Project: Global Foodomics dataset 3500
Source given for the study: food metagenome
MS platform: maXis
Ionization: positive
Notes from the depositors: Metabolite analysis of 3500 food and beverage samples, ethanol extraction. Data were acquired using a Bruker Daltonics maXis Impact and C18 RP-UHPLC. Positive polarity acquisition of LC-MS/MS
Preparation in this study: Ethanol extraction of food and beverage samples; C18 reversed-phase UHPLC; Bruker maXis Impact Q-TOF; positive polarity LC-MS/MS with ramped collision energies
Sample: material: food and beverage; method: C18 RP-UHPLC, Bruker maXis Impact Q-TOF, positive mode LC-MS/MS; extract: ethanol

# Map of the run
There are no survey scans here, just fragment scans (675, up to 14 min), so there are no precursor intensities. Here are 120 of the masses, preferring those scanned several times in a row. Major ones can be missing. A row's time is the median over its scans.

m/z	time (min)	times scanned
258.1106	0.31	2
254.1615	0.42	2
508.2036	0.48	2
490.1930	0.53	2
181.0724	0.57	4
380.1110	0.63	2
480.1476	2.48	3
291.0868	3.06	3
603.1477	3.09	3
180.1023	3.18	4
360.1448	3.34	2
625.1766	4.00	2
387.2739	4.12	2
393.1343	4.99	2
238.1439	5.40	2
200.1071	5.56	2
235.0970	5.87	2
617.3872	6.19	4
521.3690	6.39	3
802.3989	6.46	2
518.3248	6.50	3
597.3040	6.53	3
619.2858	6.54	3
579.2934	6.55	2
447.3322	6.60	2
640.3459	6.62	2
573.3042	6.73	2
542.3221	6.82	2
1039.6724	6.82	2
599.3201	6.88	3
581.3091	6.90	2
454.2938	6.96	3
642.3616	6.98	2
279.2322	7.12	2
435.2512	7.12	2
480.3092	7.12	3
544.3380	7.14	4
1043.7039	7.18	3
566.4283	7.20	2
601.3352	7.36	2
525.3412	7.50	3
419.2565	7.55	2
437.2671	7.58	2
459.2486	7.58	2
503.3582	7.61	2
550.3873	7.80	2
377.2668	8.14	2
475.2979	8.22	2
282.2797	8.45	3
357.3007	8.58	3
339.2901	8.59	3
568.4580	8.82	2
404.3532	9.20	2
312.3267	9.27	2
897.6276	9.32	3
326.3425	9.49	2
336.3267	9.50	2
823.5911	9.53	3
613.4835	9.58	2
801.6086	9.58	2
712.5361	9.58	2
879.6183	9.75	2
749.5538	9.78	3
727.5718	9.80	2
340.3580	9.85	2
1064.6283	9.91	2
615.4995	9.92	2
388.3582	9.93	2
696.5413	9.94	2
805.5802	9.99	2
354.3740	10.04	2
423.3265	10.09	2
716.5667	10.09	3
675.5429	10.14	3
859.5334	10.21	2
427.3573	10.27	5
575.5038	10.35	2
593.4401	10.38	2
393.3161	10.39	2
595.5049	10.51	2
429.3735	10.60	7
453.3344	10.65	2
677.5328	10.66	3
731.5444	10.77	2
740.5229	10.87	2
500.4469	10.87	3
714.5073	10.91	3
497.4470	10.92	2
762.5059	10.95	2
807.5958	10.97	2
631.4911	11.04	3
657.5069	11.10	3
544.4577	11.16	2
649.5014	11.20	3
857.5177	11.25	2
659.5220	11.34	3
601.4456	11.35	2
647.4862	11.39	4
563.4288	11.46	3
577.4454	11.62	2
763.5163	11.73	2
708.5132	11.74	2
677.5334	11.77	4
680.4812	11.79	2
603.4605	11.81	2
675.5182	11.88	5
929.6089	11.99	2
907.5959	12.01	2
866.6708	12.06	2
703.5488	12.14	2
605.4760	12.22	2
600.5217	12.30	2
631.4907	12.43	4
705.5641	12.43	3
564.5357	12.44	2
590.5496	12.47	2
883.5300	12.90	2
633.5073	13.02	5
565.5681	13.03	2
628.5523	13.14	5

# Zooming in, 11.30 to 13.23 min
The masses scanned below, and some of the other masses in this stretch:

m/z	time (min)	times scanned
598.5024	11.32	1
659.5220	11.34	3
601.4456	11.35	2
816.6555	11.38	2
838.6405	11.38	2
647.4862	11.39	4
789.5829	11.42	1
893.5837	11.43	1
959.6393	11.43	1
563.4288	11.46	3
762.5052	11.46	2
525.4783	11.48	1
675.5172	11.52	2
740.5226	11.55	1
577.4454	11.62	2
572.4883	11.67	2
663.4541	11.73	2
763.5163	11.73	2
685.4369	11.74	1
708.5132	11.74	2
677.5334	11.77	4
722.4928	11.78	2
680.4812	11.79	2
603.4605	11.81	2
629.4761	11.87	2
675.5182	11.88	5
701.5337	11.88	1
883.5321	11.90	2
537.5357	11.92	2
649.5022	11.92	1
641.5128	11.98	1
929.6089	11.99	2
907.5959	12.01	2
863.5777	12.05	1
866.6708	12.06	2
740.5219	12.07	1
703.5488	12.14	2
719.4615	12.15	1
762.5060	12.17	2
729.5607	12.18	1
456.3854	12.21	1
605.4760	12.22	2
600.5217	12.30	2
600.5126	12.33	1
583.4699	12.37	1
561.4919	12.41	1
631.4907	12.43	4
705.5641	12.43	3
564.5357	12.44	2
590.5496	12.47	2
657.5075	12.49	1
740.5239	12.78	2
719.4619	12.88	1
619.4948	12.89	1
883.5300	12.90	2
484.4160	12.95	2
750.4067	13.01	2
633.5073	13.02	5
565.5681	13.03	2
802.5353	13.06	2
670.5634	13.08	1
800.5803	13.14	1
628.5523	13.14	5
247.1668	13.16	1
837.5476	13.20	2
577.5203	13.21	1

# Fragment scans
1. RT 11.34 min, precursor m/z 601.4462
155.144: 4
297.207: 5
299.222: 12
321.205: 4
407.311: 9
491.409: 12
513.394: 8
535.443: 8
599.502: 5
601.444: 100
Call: Tentative composition C35H62NaO6+.
Peak assignments: m/z 601.444 C35H62NaO6+ (precursor) | m/z 513.394 C31H54NaO4+ | m/z 491.409 C29H56NaO4+ | m/z 321.205 C17H30NaO4+ | m/z 299.222 C15H32NaO4+ | m/z 297.207 C17H29O4+ | m/z 155.144 C10H19O+

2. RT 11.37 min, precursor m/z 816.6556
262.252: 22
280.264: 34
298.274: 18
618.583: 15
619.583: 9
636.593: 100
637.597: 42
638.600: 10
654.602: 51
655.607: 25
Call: The ion is C46H90NO10+.

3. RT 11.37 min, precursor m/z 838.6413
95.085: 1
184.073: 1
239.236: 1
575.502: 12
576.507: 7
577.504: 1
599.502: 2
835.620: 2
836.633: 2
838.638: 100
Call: Tentatively the lipid HexCer 40:1;O4 (C46H89NO10, [M+Na]+). This ion alone may not settle the call.
Peak assignments: m/z 599.502 C37H68NaO4+ | m/z 575.502 C35H68NaO4+

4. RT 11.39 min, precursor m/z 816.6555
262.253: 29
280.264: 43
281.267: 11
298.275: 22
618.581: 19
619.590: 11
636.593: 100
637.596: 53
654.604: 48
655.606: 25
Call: Appears at about the same time as scan 3, and together they fit one molecule, C46H89NO10, as [M+Na]+ there and [M+H]+ here. Tentatively the lipid HexCer 40:1;O4 (C46H89NO10, [M+H]+).
Peak assignments: m/z 655.606 C44H79O3+ | m/z 654.604 C40H80NO5+ | m/z 637.596 C44H77O2+ | m/z 636.593 C40H78NO4+ | m/z 298.275 C18H36NO2+ | m/z 280.264 C18H34NO+ | m/z 262.253 C18H32N+

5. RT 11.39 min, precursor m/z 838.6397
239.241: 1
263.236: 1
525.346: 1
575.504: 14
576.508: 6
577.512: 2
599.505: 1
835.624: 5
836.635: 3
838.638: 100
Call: The ion is C46H89NNaO10+. This ion alone may not settle the call.

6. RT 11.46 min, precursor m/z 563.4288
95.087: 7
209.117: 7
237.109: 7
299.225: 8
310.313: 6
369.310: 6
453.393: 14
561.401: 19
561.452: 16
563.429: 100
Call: The ion is C32H60NaO6+. This scan alone may not settle the call.

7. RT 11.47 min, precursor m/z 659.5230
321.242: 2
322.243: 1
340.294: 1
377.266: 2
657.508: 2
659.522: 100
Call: The ion is C39H72NaO6+.

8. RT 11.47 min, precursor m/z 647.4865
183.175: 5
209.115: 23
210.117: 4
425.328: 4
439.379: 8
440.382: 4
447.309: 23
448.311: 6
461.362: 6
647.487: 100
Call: The ion is C37H68NaO7+. Likely class: Glycerolipids.
Peak assignments: m/z 647.487 C37H68NaO7+ (precursor) | m/z 461.362 C27H50NaO4+ | m/z 447.309 C25H44NaO5+ | m/z 425.328 C25H45O5+ | m/z 183.175 C12H23O+

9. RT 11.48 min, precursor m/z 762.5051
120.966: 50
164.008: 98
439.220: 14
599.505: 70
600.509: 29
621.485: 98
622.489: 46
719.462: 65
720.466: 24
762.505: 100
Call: Ion C41H74NNaO8P+, likely [M+Na]+ of C41H74NO8P; structure open.

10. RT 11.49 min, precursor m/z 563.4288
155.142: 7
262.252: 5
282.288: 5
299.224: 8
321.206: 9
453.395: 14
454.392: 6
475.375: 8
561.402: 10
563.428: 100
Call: Tentative composition C32H60NaO6+.

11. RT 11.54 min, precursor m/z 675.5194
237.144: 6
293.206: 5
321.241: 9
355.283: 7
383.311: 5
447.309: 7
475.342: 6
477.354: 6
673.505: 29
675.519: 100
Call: The ion is C39H72NaO7+. This scan alone may not settle the call.

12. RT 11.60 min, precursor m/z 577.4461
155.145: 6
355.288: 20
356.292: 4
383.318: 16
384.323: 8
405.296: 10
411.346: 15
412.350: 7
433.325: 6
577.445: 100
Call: Tentative composition C33H62NaO6+. This scan alone may not settle the call.

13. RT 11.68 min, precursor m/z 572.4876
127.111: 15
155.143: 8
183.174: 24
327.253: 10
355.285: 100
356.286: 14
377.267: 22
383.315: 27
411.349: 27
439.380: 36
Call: [M+NH4]+ of TG 30:0, C33H62O6 (rule-based lipid annotation). Only the total of carbons and double bonds is known.
Peak assignments: m/z 439.380 C27H51O4+ | m/z 411.349 C25H47O4+ | m/z 355.285 C21H39O4+ | m/z 183.174 C12H23O+ | m/z 155.143 C10H19O+

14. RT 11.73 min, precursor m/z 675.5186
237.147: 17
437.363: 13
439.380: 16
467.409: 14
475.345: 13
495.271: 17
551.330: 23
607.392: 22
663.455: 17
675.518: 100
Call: Tentative composition C39H72NaO7+. This scan alone may not settle the call.

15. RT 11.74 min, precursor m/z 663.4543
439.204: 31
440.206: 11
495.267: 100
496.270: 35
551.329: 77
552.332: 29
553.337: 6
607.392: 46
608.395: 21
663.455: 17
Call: [M+H]+ of Tris(2,4-di-tert-butylphenyl)phosphate (C42H63O4P); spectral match. CC(C)(C)c1ccc(OP(=O)(Oc2ccc(C(C)(C)C)cc2C(C)(C)C)Oc2ccc(C(C)(C)C)cc2C(C)(C)C)c(C(C)(C)C)c1. Class: Organic acids and derivatives > Organic phosphoric acids and derivatives.
Peak assignments: m/z 663.455 C42H64O4P+ (precursor) | m/z 607.392 C38H56O4P+ | m/z 551.329 C34H48O4P+ | m/z 495.267 C30H40O4P+ | m/z 439.204 C26H32O4P+

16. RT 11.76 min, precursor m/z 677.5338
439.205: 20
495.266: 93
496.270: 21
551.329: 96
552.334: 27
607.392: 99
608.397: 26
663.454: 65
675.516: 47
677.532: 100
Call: Tentative composition C39H74NaO7+. Much of the strong signal is not assigned to this ion.

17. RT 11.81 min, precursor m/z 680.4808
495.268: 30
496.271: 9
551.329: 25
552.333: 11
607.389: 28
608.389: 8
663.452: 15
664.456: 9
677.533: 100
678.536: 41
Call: Comes out with scan 15, and the two masses fit one molecule, C42H63O4P, as [M+H]+ there and [M+NH4]+ here. That would make the ion C42H67NO4P+.

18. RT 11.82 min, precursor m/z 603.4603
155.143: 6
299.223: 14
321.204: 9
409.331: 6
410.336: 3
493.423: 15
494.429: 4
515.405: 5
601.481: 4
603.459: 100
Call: Tentative composition C35H64NaO6+.
Peak assignments: m/z 603.459 C35H64NaO6+ (precursor) | m/z 493.423 C29H58NaO4+ | m/z 409.331 C23H46NaO4+ | m/z 321.204 C17H30NaO4+ | m/z 299.223 C17H31O4+ | m/z 155.143 C10H19O+

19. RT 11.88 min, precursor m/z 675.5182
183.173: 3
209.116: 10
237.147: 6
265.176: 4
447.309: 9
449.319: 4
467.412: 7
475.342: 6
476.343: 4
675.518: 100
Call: Tentative composition C39H72NaO7+.
Peak assignments: m/z 675.518 C39H72NaO7+ (precursor) | m/z 475.342 C27H48NaO5+ | m/z 467.412 C29H55O4+ | m/z 447.309 C25H44NaO5+ | m/z 237.147 C12H22NaO3+ | m/z 209.116 C10H18NaO3+

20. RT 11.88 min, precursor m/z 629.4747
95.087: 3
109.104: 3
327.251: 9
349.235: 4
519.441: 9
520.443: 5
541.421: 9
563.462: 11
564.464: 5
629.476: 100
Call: Tentative composition C37H66NaO6+. This scan alone may not settle the call.

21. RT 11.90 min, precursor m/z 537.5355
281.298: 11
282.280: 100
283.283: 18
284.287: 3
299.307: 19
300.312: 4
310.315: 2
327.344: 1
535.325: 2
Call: Tentatively N-[2-(hexadecanoylamino)ethyl]hexadecanamide, CCCCCCCCCCCCCCCC(=O)NCCNC(=O)CCCCCCCCCCCCCCC or a related isomer (C34H68N2O2, [M+H]+). Likely class: Fatty Acyls.
Peak assignments: m/z 299.307 C18H39N2O+ | m/z 282.280 C18H36NO+

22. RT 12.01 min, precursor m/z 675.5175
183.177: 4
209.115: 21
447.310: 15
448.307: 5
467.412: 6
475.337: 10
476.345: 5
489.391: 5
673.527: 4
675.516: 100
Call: Tentative composition C39H72NaO7+.
Peak assignments: m/z 675.516 C39H72NaO7+ (precursor) | m/z 467.412 C29H55O4+ | m/z 447.310 C25H44NaO5+ | m/z 209.115 C10H18NaO3+

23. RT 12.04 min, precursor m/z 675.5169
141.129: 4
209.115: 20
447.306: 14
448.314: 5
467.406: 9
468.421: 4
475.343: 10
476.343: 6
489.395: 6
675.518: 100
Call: Tentative composition C39H72NaO7+. This scan alone may not settle the call.

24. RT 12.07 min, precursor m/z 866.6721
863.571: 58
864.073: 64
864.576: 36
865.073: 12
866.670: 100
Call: Tentative composition C48H93NNaO10+. This ion alone may not settle the call. Much of the strong signal is not assigned to this ion.

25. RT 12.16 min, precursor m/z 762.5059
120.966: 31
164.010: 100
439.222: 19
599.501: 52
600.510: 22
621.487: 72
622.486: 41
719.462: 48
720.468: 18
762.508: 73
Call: The ion is C41H74NNaO8P+.

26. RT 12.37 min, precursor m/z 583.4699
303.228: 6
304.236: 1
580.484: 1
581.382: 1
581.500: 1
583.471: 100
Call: Tentative composition C36H64NaO4+.

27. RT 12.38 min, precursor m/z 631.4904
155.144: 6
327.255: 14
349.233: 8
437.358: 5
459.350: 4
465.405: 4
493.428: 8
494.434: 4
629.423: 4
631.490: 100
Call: The ion is C37H68NaO6+. This scan alone may not settle the call.

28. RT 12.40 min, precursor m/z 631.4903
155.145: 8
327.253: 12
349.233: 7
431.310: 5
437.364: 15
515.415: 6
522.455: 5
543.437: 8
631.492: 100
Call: The ion is C37H68NaO6+. This scan alone may not settle the call.

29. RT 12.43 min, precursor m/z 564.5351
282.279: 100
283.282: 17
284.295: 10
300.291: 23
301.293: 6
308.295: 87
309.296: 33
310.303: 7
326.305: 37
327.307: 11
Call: Ion C36H70NO3+, likely [M+H]+ of C36H69NO3; structure open. Likely class: Fatty Acyls.
Peak assignments: m/z 308.295 C20H38NO+ | m/z 300.291 C18H38NO2+ | m/z 284.295 C18H38NO+ | m/z 282.279 C18H36NO+
Chance of each structure for C36H69NO3 [M+H]+: CCCCCCCCC=CCCCCCCCC(=O)OCCNC(=O)CCCCCCCCCCCCCCC (in silico) (10%) | CCCCCCCCC=CCCCCCCCC(=O)NCCOC(=O)CCCCCCCCCCCCCCC (in silico) (9%) | N-hexadecanoyl-N-(2-hydroxyethyl)octadec-9-enamide, CCCCCCCCC=CCCCCCCCC(=O)N(CCO)C(=O)CCCCCCCCCCCCCCC (5%) | none of these (76%)

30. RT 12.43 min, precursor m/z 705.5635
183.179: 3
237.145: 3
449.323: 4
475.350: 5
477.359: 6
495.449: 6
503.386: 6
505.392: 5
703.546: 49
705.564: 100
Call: Tentative composition C41H78NaO7+. This scan alone may not settle the call.

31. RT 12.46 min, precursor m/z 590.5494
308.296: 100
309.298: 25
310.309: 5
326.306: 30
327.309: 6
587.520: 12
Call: Tentatively 2-[(9Z)-octadecenoylamino]ethyl (9Z)-octadecenoate, CCCCCCCCC=CCCCCCCCC(=O)NCCOC(=O)CCCCCCCC=CCCCCCCCC or a related isomer (C38H71NO3, [M+H]+). Likely class: Fatty Acyls.
Peak assignments: m/z 326.306 C20H40NO2+ | m/z 308.296 C20H38NO+

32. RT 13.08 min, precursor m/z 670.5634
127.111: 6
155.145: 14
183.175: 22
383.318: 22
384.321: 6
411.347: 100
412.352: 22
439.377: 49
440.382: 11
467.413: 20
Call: Ion C39H76NO7+, likely [M+NH4]+ of C39H72O7; structure open. Likely class: Glycerolipids.
Peak assignments: m/z 467.413 C29H55O4+ | m/z 411.347 C25H47O4+ | m/z 383.318 C23H43O4+ | m/z 183.175 C12H23O+ | m/z 155.145 C10H19O+ | m/z 127.111 C8H15O+

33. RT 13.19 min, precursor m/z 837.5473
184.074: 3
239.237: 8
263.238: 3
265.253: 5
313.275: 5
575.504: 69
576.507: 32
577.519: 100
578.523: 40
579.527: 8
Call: Tentative composition C43H82O13P+.

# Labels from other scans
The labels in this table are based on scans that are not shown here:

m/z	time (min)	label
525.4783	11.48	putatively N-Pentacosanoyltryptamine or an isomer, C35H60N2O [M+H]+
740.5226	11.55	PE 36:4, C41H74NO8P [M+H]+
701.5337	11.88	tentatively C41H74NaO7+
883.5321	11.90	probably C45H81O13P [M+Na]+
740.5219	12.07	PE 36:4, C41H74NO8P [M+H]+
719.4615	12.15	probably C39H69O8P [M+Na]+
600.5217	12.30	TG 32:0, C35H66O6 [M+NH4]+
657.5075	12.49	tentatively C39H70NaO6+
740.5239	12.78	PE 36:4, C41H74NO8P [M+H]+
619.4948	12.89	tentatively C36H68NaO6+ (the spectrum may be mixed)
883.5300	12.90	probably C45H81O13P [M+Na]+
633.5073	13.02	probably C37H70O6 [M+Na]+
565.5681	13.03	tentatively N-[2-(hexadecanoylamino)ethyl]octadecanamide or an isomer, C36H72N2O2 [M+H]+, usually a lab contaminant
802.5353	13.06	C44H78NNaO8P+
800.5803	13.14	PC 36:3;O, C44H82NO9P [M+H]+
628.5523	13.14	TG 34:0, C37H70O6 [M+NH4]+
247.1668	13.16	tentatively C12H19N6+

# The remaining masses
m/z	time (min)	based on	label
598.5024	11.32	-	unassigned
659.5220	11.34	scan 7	probably C39H72NaO6+
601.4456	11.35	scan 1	tentatively C35H62NaO6+
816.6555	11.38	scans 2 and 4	tentatively HexCer 40:1;O4, C46H89NO10 [M+H]+
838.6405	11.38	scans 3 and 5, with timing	probably [M+Na]+ of the molecule that gives 816.6555 (tentatively HexCer 40:1;O4)
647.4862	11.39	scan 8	C37H68NaO7+
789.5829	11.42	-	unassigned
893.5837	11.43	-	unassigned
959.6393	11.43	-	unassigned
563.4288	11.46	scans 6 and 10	probably C32H60NaO6+
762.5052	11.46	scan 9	probably C41H74NO8P [M+Na]+
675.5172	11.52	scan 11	probably C39H72NaO7+
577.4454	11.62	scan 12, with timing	probably [M+Na]+ of the molecule that gives 572.4883 (TG 30:0)
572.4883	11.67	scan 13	TG 30:0, C33H62O6 [M+NH4]+
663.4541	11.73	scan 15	putatively Tris(2,4-di-tert-butylphenyl)phosphate, C42H63O4P [M+H]+, usually a lab contaminant
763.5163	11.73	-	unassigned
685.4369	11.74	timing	probably [M+Na]+ of the molecule that gives 663.4541 (putatively Tris(2,4-di-tert-butylphenyl)phosphate), usually a lab contaminant
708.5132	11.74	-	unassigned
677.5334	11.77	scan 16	tentatively C39H74NaO7+ (the spectrum may be mixed)
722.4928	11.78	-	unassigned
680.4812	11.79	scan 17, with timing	probably [M+NH4]+ of the molecule that gives 663.4541 (putatively Tris(2,4-di-tert-butylphenyl)phosphate), usually a lab contaminant
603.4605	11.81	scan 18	tentatively C35H64NaO6+
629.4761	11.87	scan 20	tentatively C37H66NaO6+
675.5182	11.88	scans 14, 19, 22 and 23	tentatively C39H72NaO7+
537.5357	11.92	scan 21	tentatively N-[2-(hexadecanoylamino)ethyl]hexadecanamide or an isomer, C34H68N2O2 [M+H]+, usually a lab contaminant
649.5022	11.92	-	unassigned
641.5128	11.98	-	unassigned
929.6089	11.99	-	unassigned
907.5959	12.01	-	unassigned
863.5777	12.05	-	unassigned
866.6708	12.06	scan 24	tentatively C48H93NNaO10+ (the spectrum may be mixed)
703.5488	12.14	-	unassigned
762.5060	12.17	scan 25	probably C41H74NNaO8P+
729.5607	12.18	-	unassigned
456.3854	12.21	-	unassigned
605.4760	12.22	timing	probably [M+Na]+ of the molecule that gives 600.5217 (TG 32:0)
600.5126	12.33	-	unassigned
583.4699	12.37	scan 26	tentatively C36H64NaO4+
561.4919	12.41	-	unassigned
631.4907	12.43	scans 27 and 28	probably C37H68NaO6+
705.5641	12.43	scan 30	tentatively C41H78NaO7+
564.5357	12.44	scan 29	probably C36H69NO3 [M+H]+
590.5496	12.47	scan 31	tentatively 2-[(9Z)-octadecenoylamino]ethyl (9Z)-octadecenoate or an isomer, C38H71NO3 [M+H]+
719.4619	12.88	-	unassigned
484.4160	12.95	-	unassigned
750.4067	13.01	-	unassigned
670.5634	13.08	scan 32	probably C39H72O7 [M+NH4]+
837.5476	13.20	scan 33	tentatively C43H82O13P+
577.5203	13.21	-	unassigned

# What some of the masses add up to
- At 11.38 min, 2 masses probably come from one molecule, tentatively HexCer 40:1;O4 (C46H89NO10): 816.6555 [M+H]+ and 838.6405 [M+Na]+.
- At 11.67 min, 2 masses probably come from one molecule, TG 30:0 (C33H62O6): 572.4883 [M+NH4]+ and 577.4454 [M+Na]+.
- At 11.73 min, 3 masses probably come from one molecule, putatively Tris(2,4-di-tert-butylphenyl)phosphate (C42H63O4P), usually a lab contaminant: 663.4541 [M+H]+, 685.4369 [M+Na]+ and 680.4812 [M+NH4]+.
- At 12.30 min, 2 masses probably come from one molecule, TG 32:0 (C35H66O6): 600.5217 [M+NH4]+ and 605.4760 [M+Na]+.